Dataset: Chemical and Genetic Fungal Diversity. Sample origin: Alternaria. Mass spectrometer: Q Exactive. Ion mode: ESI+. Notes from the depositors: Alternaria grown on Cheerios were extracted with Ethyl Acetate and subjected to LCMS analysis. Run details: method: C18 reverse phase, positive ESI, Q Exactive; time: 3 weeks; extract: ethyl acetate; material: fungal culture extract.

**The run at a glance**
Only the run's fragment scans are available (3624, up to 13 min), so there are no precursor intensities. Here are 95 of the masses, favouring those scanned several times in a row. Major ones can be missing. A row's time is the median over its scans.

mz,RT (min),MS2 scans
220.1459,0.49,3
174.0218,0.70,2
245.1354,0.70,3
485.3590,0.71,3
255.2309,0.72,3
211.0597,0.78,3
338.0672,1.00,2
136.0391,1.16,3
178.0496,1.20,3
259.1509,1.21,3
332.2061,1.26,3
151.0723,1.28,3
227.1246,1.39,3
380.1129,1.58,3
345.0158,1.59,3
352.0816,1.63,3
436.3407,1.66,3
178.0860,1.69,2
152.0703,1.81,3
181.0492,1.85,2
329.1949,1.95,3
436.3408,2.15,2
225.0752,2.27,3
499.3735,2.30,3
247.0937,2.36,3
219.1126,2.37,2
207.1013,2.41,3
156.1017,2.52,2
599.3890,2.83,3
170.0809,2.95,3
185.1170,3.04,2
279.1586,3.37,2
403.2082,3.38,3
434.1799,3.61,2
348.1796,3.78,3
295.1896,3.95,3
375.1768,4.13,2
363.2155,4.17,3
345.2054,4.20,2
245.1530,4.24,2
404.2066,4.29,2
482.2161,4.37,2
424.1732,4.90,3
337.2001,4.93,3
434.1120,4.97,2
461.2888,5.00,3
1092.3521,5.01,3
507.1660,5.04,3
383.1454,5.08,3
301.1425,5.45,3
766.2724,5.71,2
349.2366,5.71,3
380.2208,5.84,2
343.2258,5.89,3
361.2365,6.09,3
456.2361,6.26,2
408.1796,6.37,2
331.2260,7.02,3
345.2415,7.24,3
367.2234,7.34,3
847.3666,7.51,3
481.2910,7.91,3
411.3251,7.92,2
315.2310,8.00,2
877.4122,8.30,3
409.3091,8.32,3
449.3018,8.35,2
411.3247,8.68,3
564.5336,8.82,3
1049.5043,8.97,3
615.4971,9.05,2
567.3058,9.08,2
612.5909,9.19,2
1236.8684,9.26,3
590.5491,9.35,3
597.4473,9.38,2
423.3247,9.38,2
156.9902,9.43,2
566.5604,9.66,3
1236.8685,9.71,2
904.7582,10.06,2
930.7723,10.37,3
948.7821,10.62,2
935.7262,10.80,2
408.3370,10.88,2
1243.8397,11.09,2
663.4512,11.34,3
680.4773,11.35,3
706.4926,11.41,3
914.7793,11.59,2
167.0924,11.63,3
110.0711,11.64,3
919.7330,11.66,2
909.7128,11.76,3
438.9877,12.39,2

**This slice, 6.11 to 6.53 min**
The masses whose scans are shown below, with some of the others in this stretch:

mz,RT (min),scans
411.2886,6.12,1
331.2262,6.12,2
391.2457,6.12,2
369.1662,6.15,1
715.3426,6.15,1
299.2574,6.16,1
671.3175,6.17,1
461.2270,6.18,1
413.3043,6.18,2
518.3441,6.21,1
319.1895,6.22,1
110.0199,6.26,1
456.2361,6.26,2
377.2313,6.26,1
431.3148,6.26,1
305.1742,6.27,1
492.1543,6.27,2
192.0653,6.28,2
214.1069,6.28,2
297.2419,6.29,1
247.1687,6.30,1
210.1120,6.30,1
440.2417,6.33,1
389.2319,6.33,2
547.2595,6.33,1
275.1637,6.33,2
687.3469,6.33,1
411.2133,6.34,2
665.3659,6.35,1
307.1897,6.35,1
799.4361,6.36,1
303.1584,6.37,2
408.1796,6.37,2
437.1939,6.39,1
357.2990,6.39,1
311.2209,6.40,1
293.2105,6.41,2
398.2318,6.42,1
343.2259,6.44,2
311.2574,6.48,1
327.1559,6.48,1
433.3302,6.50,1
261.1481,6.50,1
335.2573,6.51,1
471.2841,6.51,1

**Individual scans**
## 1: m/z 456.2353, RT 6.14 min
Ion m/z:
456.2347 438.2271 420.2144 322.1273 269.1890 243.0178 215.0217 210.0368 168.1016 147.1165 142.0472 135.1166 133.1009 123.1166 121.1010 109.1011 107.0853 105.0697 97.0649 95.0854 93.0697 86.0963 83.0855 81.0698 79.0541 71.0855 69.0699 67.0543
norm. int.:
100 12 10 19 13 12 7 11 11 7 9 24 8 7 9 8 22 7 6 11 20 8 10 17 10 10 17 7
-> Likely formula C26H33NO6 ([M+H]+, ion C26H34NO6+). (p = 0.78).
Annotated peaks: 67.0543 C5H7+; 69.0699 C5H9+; 71.0855 C5H11+; 79.0541 C6H7+; 81.0698 C6H9+; 83.0855 C6H11+; 86.0963 C5H12N+; 93.0697 C7H9+; 95.0854 C7H11+; 97.0649 C6H9O+; 105.0697 C8H9+; 107.0853 C8H11+; 109.1011 C8H13+; 121.1010 C9H13+; 123.1166 C9H15+; 133.1009 C10H13+; 135.1166 C10H15+; 147.1165 C11H15+; 168.1016 C9H14NO2+; 269.1890 C19H25O+; 322.1273 C16H20NO6+; 438.2271 C26H32NO5+; 456.2347 precursor
Candidates for C26H33NO6 [M+H]+, with the chance of each: Erythroskyrin, CC1CC2OC(C=CC=CC=CC=CC=CC(O)=C3C(=O)C(C(C)C)N(C)C3=O)C(O)C2O1 (0.29); none of these (0.71)

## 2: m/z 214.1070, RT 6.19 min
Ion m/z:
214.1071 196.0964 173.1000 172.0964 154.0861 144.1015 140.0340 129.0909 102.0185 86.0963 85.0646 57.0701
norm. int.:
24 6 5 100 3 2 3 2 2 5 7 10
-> Ion formula C10H16NO4+; adduct and structure open. (p = 1.00).
Annotated peaks: 57.0701 C4H9+; 85.0646 C5H9O+; 86.0963 C5H12N+; 172.0964 C8H14NO3+; 196.0964 C10H14NO3+; 214.1071 precursor

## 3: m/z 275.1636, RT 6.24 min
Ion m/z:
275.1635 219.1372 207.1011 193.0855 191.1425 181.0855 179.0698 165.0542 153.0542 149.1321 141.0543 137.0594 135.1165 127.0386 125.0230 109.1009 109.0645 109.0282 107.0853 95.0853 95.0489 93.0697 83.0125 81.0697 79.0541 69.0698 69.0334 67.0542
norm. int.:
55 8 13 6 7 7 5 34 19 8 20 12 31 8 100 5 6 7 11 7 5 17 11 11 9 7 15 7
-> Ion formula C17H23O3+; adduct and structure open. (p = 1.00).
Annotated peaks: 67.0542 C5H7+; 69.0334 C4H5O+; 69.0698 C5H9+; 79.0541 C6H7+; 81.0697 C6H9+; 83.0125 C4H3O2+; 93.0697 C7H9+; 95.0489 C6H7O+; 95.0853 C7H11+; 107.0853 C8H11+; 109.0282 C6H5O2+; 109.0645 C7H9O+; 109.1009 C8H13+; 125.0230 C6H5O3+; 127.0386 C6H7O3+; 135.1165 C10H15+; 137.0594 C8H9O2+; 141.0543 C7H9O3+; 149.1321 C11H17+; 153.0542 C8H9O3+; 165.0542 C9H9O3+; 179.0698 C10H11O3+; 181.0855 C10H13O3+; 191.1425 C13H19O+; 193.0855 C11H13O3+; 207.1011 C12H15O3+; 219.1372 C14H19O2+; 275.1635 precursor

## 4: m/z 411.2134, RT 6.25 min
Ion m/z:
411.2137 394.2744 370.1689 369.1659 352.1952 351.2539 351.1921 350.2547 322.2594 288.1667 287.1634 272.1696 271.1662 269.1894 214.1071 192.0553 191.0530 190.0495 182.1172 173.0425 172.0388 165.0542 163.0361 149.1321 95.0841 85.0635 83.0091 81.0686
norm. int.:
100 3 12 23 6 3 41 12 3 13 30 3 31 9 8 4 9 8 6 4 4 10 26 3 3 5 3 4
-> Likely formula C23H32O5 ([M+Na]+, ion C23H32NaO5+). (p = 0.94).
Annotated peaks: 149.1321 C11H17+; 163.0361 C7H8NaO3+; 165.0542 C9H9O3+; 173.0425 C5H10NaO5+; 269.1894 C19H25O+; 271.1662 C16H24NaO2+; 287.1634 C18H23O3+; 351.1921 C21H28NaO3+; 369.1659 C20H26NaO5+; 411.2137 precursor

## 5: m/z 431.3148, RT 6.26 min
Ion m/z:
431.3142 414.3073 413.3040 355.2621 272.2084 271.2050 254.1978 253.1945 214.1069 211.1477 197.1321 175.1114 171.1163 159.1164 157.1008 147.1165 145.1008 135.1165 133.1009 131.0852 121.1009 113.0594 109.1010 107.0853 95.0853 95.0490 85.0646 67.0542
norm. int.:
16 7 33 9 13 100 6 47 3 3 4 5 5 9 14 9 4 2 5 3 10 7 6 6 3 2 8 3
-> Ion formula C27H43O4+; adduct and structure open. (p = 1.00).
Annotated peaks: 85.0646 C5H9O+; 107.0853 C8H11+; 109.1010 C8H13+; 113.0594 C6H9O2+; 121.1009 C9H13+; 133.1009 C10H13+; 145.1008 C11H13+; 147.1165 C11H15+; 157.1008 C12H13+; 159.1164 C12H15+; 171.1163 C13H15+; 175.1114 C12H15O+; 253.1945 C19H25+; 271.2050 C19H27O+; 355.2621 C24H35O2+; 413.3040 C27H41O3+; 431.3142 precursor

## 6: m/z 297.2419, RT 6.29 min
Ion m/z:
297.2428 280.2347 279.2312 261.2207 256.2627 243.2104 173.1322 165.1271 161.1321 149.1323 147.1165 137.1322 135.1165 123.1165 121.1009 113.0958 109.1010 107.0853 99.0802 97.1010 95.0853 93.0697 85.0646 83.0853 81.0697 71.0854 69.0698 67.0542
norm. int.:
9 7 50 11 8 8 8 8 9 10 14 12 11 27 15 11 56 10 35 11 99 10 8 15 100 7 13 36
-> Ion formula C18H33O3+; adduct and structure open. (p = 1.00).
Annotated peaks: 67.0542 C5H7+; 69.0698 C5H9+; 71.0854 C5H11+; 81.0697 C6H9+; 83.0853 C6H11+; 85.0646 C5H9O+; 93.0697 C7H9+; 95.0853 C7H11+; 97.1010 C7H13+; 99.0802 C6H11O+; 107.0853 C8H11+; 109.1010 C8H13+; 113.0958 C7H13O+; 121.1009 C9H13+; 123.1165 C9H15+; 135.1165 C10H15+; 137.1322 C10H17+; 147.1165 C11H15+; 149.1323 C11H17+; 161.1321 C12H17+; 165.1271 C11H17O+; 243.2104 C18H27+; 261.2207 C18H29O+; 279.2312 C18H31O2+; 297.2428 precursor

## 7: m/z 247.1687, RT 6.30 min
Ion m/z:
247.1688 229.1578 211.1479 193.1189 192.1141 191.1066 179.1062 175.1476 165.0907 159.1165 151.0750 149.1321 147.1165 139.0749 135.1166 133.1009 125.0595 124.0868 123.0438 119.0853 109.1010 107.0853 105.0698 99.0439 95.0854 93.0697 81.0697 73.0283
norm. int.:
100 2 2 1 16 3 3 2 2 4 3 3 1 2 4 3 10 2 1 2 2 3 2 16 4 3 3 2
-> Ion formula C16H23O2+; adduct and structure open. (p = 0.99).
Annotated peaks: 73.0283 C3H5O2+; 81.0697 C6H9+; 93.0697 C7H9+; 95.0854 C7H11+; 99.0439 C5H7O2+; 105.0698 C8H9+; 107.0853 C8H11+; 109.1010 C8H13+; 119.0853 C9H11+; 123.0438 C7H7O2+; 125.0595 C7H9O2+; 133.1009 C10H13+; 135.1166 C10H15+; 139.0749 C8H11O2+; 147.1165 C11H15+; 149.1321 C11H17+; 151.0750 C9H11O2+; 159.1165 C12H15+; 165.0907 C10H13O2+; 175.1476 C13H19+; 179.1062 C11H15O2+; 191.1066 C12H15O2+; 192.1141 C12H16O2+•; 211.1479 C16H19+; 229.1578 C16H21O+; 247.1688 precursor

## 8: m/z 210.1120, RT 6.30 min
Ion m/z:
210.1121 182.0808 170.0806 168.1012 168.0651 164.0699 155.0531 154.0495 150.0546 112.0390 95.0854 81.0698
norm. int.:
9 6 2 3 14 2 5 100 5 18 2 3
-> Ion formula C11H16NO3+; adduct and structure open. (p = 1.00).
Annotated peaks: 112.0390 C5H6NO2+; 150.0546 C8H8NO2+; 154.0495 C7H8NO3+; 168.0651 C8H10NO3+; 182.0808 C9H12NO3+; 210.1121 precursor

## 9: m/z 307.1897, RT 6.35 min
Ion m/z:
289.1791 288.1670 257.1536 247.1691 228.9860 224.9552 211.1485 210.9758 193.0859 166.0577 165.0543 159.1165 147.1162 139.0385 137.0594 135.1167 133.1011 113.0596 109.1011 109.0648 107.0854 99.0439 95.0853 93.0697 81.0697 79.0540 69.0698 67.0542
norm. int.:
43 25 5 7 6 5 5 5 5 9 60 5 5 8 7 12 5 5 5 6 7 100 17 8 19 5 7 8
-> Ion formula C18H27O4+; adduct and structure open. (p = 0.98).
Annotated peaks: 67.0542 C5H7+; 69.0698 C5H9+; 79.0540 C6H7+; 81.0697 C6H9+; 93.0697 C7H9+; 95.0853 C7H11+; 99.0439 C5H7O2+; 107.0854 C8H11+; 109.0648 C7H9O+; 109.1011 C8H13+; 113.0596 C6H9O2+; 133.1011 C10H13+; 135.1167 C10H15+; 137.0594 C8H9O2+; 139.0385 C7H7O3+; 147.1162 C11H15+; 159.1165 C12H15+; 165.0543 C9H9O3+; 193.0859 C11H13O3+; 211.1485 C16H19+; 247.1691 C16H23O2+; 257.1536 C17H21O2+; 289.1791 C18H25O3+

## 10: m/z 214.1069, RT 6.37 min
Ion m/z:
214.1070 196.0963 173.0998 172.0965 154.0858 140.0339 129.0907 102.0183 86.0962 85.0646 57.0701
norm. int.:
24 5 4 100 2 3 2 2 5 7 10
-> Ion formula C10H16NO4+; adduct and structure open. (p = 1.00).
Annotated peaks: 57.0701 C4H9+; 85.0646 C5H9O+; 86.0962 C5H12N+; 172.0965 C8H14NO3+; 196.0963 C10H14NO3+; 214.1070 precursor

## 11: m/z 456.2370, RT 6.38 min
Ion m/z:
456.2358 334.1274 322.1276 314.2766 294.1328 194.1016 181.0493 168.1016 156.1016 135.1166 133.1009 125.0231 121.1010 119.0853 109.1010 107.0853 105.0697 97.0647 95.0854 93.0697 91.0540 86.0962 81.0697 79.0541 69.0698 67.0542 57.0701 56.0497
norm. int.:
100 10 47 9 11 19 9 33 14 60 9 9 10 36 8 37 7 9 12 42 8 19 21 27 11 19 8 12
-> Tentative composition C26H34NO6+. (p = 0.88).
Annotated peaks: 56.0497 C3H6N+; 57.0701 C4H9+; 67.0542 C5H7+; 69.0698 C5H9+; 79.0541 C6H7+; 81.0697 C6H9+; 86.0962 C5H12N+; 91.0540 C7H7+; 93.0697 C7H9+; 95.0854 C7H11+; 97.0647 C6H9O+; 105.0697 C8H9+; 107.0853 C8H11+; 109.1010 C8H13+; 119.0853 C9H11+; 121.1010 C9H13+; 125.0231 C6H5O3+; 133.1009 C10H13+; 135.1166 C10H15+; 156.1016 C8H14NO2+; 168.1016 C9H14NO2+; 181.0493 C9H9O4+; 194.1016 C7H16NO5+; 294.1328 C15H20NO5+; 322.1276 C16H20NO6+; 334.1274 C17H20NO6+; 456.2358 precursor

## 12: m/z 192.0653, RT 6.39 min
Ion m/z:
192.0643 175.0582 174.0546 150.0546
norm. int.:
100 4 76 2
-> Ion formula C10H10NO3+; adduct and structure open. (p = 1.00).
Annotated peaks: 174.0546 C10H8NO2+; 192.0643 precursor

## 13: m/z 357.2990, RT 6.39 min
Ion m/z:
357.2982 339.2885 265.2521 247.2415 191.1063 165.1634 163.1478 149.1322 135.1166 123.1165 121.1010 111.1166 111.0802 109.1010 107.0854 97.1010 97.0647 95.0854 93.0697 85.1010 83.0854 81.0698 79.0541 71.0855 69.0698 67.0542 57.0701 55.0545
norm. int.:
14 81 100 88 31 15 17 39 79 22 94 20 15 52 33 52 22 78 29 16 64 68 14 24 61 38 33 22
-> C21H40O4, seen as [M+H]+: MG 18:1. Belongs to monoacylglycerol.
Annotated peaks: 55.0545 C4H7+; 57.0701 C4H9+; 67.0542 C5H7+; 69.0698 C5H9+; 71.0855 C5H11+; 79.0541 C6H7+; 81.0698 C6H9+; 83.0854 C6H11+; 85.1010 C6H13+; 93.0697 C7H9+; 95.0854 C7H11+; 97.0647 C6H9O+; 97.1010 C7H13+; 107.0854 C8H11+; 109.1010 C8H13+; 111.0802 C7H11O+; 111.1166 C8H15+; 121.1010 C9H13+; 123.1165 C9H15+; 135.1166 C10H15+; 149.1322 C11H17+; 163.1478 C12H19+; 165.1634 C12H21+; 247.2415 C18H31+; 265.2521 C18H33O+; 339.2885 C21H39O3+; 357.2982 precursor

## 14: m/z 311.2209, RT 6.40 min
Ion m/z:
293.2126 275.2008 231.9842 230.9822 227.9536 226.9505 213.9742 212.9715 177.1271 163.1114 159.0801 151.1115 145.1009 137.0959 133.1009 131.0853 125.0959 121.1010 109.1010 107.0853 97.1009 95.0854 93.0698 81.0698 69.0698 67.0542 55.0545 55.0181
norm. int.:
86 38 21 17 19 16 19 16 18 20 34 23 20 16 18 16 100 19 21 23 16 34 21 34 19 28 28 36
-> Ion formula C18H31O4+; adduct and structure open. (p = 1.00).
Annotated peaks: 55.0181 C3H3O+; 55.0545 C4H7+; 67.0542 C5H7+; 69.0698 C5H9+; 81.0698 C6H9+; 93.0698 C7H9+; 95.0854 C7H11+; 97.1009 C7H13+; 107.0853 C8H11+; 109.1010 C8H13+; 121.1010 C9H13+; 125.0959 C8H13O+; 131.0853 C10H11+; 133.1009 C10H13+; 137.0959 C9H13O+; 145.1009 C11H13+; 151.1115 C10H15O+; 159.0801 C11H11O+; 163.1114 C11H15O+; 177.1271 C12H17O+; 275.2008 C18H27O2+

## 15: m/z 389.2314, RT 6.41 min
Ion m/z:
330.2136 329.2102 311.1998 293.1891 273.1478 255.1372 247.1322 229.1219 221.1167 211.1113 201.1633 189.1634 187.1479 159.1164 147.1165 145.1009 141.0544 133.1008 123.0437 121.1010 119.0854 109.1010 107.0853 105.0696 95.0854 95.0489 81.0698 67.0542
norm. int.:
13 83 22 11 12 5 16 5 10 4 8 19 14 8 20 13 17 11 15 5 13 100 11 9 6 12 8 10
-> Appears at about the same time as scan 4, and together they fit one molecule, C23H32O5, as [M+Na]+ there and [M+H]+ here. The ion is then C23H33O5+.
Annotated peaks: 67.0542 C5H7+; 81.0698 C6H9+; 95.0489 C6H7O+; 95.0854 C7H11+; 105.0696 C8H9+; 107.0853 C8H11+; 109.1010 C8H13+; 119.0854 C9H11+; 121.1010 C9H13+; 123.0437 C7H7O2+; 133.1008 C10H13+; 141.0544 C7H9O3+; 145.1009 C11H13+; 147.1165 C11H15+; 159.1164 C12H15+; 187.1479 C14H19+; 189.1634 C14H21+; 201.1633 C15H21+; 211.1113 C15H15O+; 221.1167 C13H17O3+; 229.1219 C15H17O2+; 247.1322 C15H19O3+; 255.1372 C17H19O2+; 273.1478 C17H21O3+; 293.1891 C21H25O+; 311.1998 C21H27O2+; 329.2102 C21H29O3+

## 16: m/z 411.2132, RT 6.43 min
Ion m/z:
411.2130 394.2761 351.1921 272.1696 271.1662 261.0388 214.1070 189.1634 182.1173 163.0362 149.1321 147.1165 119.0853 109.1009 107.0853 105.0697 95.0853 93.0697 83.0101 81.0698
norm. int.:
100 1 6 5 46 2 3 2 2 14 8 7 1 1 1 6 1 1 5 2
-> Likely formula C23H32O5 ([M+Na]+, ion C23H32NaO5+). (p = 0.92).
Annotated peaks: 83.0101 C2H4NaO2+; 105.0697 C8H9+; 147.1165 C11H15+; 149.1321 C11H17+; 163.0362 C7H8NaO3+; 271.1662 C16H24NaO2+; 351.1921 C21H28NaO3+; 411.2130 precursor
Candidates for C23H32O5 [M+Na]+, with the chance of each: Tricycloalternarene b, CC(=O)OCC(C)=CCCC(C)C1=CCC2(C)OC3=C(CC12)C(=O)C(O)CC3 (0.11); none of these (0.89)

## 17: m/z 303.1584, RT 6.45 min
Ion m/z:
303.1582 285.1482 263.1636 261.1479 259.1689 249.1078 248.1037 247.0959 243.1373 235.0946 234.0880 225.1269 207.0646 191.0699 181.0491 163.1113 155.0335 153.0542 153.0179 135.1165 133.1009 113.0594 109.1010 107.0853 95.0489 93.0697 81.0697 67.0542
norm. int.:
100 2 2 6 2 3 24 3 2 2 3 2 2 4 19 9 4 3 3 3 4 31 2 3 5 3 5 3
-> Ion formula C18H23O4+; adduct and structure open. (p = 0.98).
Annotated peaks: 67.0542 C5H7+; 81.0697 C6H9+; 93.0697 C7H9+; 95.0489 C6H7O+; 107.0853 C8H11+; 109.1010 C8H13+; 113.0594 C6H9O2+; 133.1009 C10H13+; 135.1165 C10H15+; 153.0179 C7H5O4+; 153.0542 C8H9O3+; 155.0335 C7H7O4+; 163.1113 C11H15O+; 181.0491 C9H9O4+; 191.0699 C11H11O3+; 207.0646 C11H11O4+; 225.1269 C16H17O+; 243.1373 C16H19O2+; 247.0959 C14H15O4+; 248.1037 C14H16O4+•; 259.1689 C17H23O2+; 261.1479 C16H21O3+; 285.1482 C18H21O3+; 303.1582 precursor

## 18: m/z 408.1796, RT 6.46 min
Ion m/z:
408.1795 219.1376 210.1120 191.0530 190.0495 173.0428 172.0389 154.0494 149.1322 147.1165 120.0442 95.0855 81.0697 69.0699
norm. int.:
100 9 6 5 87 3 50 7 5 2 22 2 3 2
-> Tentative composition C24H26NO5+. (p = 0.76).
Annotated peaks: 120.0442 C7H6NO+; 149.1322 C11H17+; 154.0494 C7H8NO3+; 172.0389 C10H6NO2+; 190.0495 C10H8NO3+; 210.1120 C11H16NO3+; 219.1376 C14H19O2+; 408.1795 precursor

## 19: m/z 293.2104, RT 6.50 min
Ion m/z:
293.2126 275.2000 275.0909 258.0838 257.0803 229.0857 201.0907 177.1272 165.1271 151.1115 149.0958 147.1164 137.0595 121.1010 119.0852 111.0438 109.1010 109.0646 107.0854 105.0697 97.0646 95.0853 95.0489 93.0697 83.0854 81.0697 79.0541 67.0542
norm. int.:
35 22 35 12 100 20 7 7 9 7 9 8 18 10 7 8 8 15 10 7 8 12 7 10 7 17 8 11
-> Ion formula C18H29O3+; adduct and structure open. Much of the strong signal is not assigned to this ion.

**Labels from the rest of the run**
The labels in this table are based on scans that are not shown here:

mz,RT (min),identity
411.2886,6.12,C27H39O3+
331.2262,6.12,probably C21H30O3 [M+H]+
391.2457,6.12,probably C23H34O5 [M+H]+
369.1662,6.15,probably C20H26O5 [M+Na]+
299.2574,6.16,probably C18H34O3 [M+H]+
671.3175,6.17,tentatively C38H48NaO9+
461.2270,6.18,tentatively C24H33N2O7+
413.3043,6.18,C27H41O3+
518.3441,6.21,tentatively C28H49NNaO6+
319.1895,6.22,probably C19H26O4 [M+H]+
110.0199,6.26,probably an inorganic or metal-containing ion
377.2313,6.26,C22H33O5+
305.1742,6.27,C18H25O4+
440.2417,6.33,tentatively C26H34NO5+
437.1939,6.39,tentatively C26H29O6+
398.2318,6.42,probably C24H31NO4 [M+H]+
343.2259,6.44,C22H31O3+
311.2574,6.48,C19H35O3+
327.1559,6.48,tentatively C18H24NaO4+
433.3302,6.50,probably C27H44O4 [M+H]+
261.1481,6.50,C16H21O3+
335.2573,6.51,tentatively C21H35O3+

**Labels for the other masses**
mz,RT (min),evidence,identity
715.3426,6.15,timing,probably [2M+Na]+ of the molecule that gives 369.1662 (C20H26O5)
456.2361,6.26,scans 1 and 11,probably C26H33NO6 [M+H]+
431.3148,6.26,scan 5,C27H43O4+
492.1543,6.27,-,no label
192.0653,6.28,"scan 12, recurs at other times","C10H10NO3+ (perhaps background, or a peak's tail)"
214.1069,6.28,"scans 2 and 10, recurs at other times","C10H16NO4+ (perhaps background, or a peak's tail)"
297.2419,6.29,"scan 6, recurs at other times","C18H33O3+ (perhaps background, or a peak's tail)"
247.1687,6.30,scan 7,C16H23O2+
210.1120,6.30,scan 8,C11H16NO3+
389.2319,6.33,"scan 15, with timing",probably [M+H]+ of the molecule that gives 411.2133 (C23H32O5)
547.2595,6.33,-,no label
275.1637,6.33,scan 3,C17H23O3+
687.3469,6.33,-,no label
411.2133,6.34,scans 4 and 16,probably C23H32O5 [M+Na]+
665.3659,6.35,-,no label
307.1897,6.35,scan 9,C18H27O4+
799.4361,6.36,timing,probably [2M+Na]+ of the molecule that gives 411.2133 (C23H32O5)
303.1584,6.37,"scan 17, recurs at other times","C18H23O4+ (perhaps background, or a peak's tail)"
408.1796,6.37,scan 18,tentatively C24H26NO5+
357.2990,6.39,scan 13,"putatively MG 18:1, C21H40O4 [M+H]+"
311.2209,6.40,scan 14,C18H31O4+
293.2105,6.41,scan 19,probably C18H29O3+ (the spectrum may be mixed)
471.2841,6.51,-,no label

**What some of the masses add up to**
- At 6.15 min, 2 masses probably come from one molecule, C20H26O5: 369.1662 [M+Na]+ and 715.3426 [2M+Na]+.
- At 6.34 min, 3 masses probably come from one molecule, C23H32O5: 411.2133 [M+Na]+, 389.2319 [M+H]+ and 799.4361 [2M+Na]+.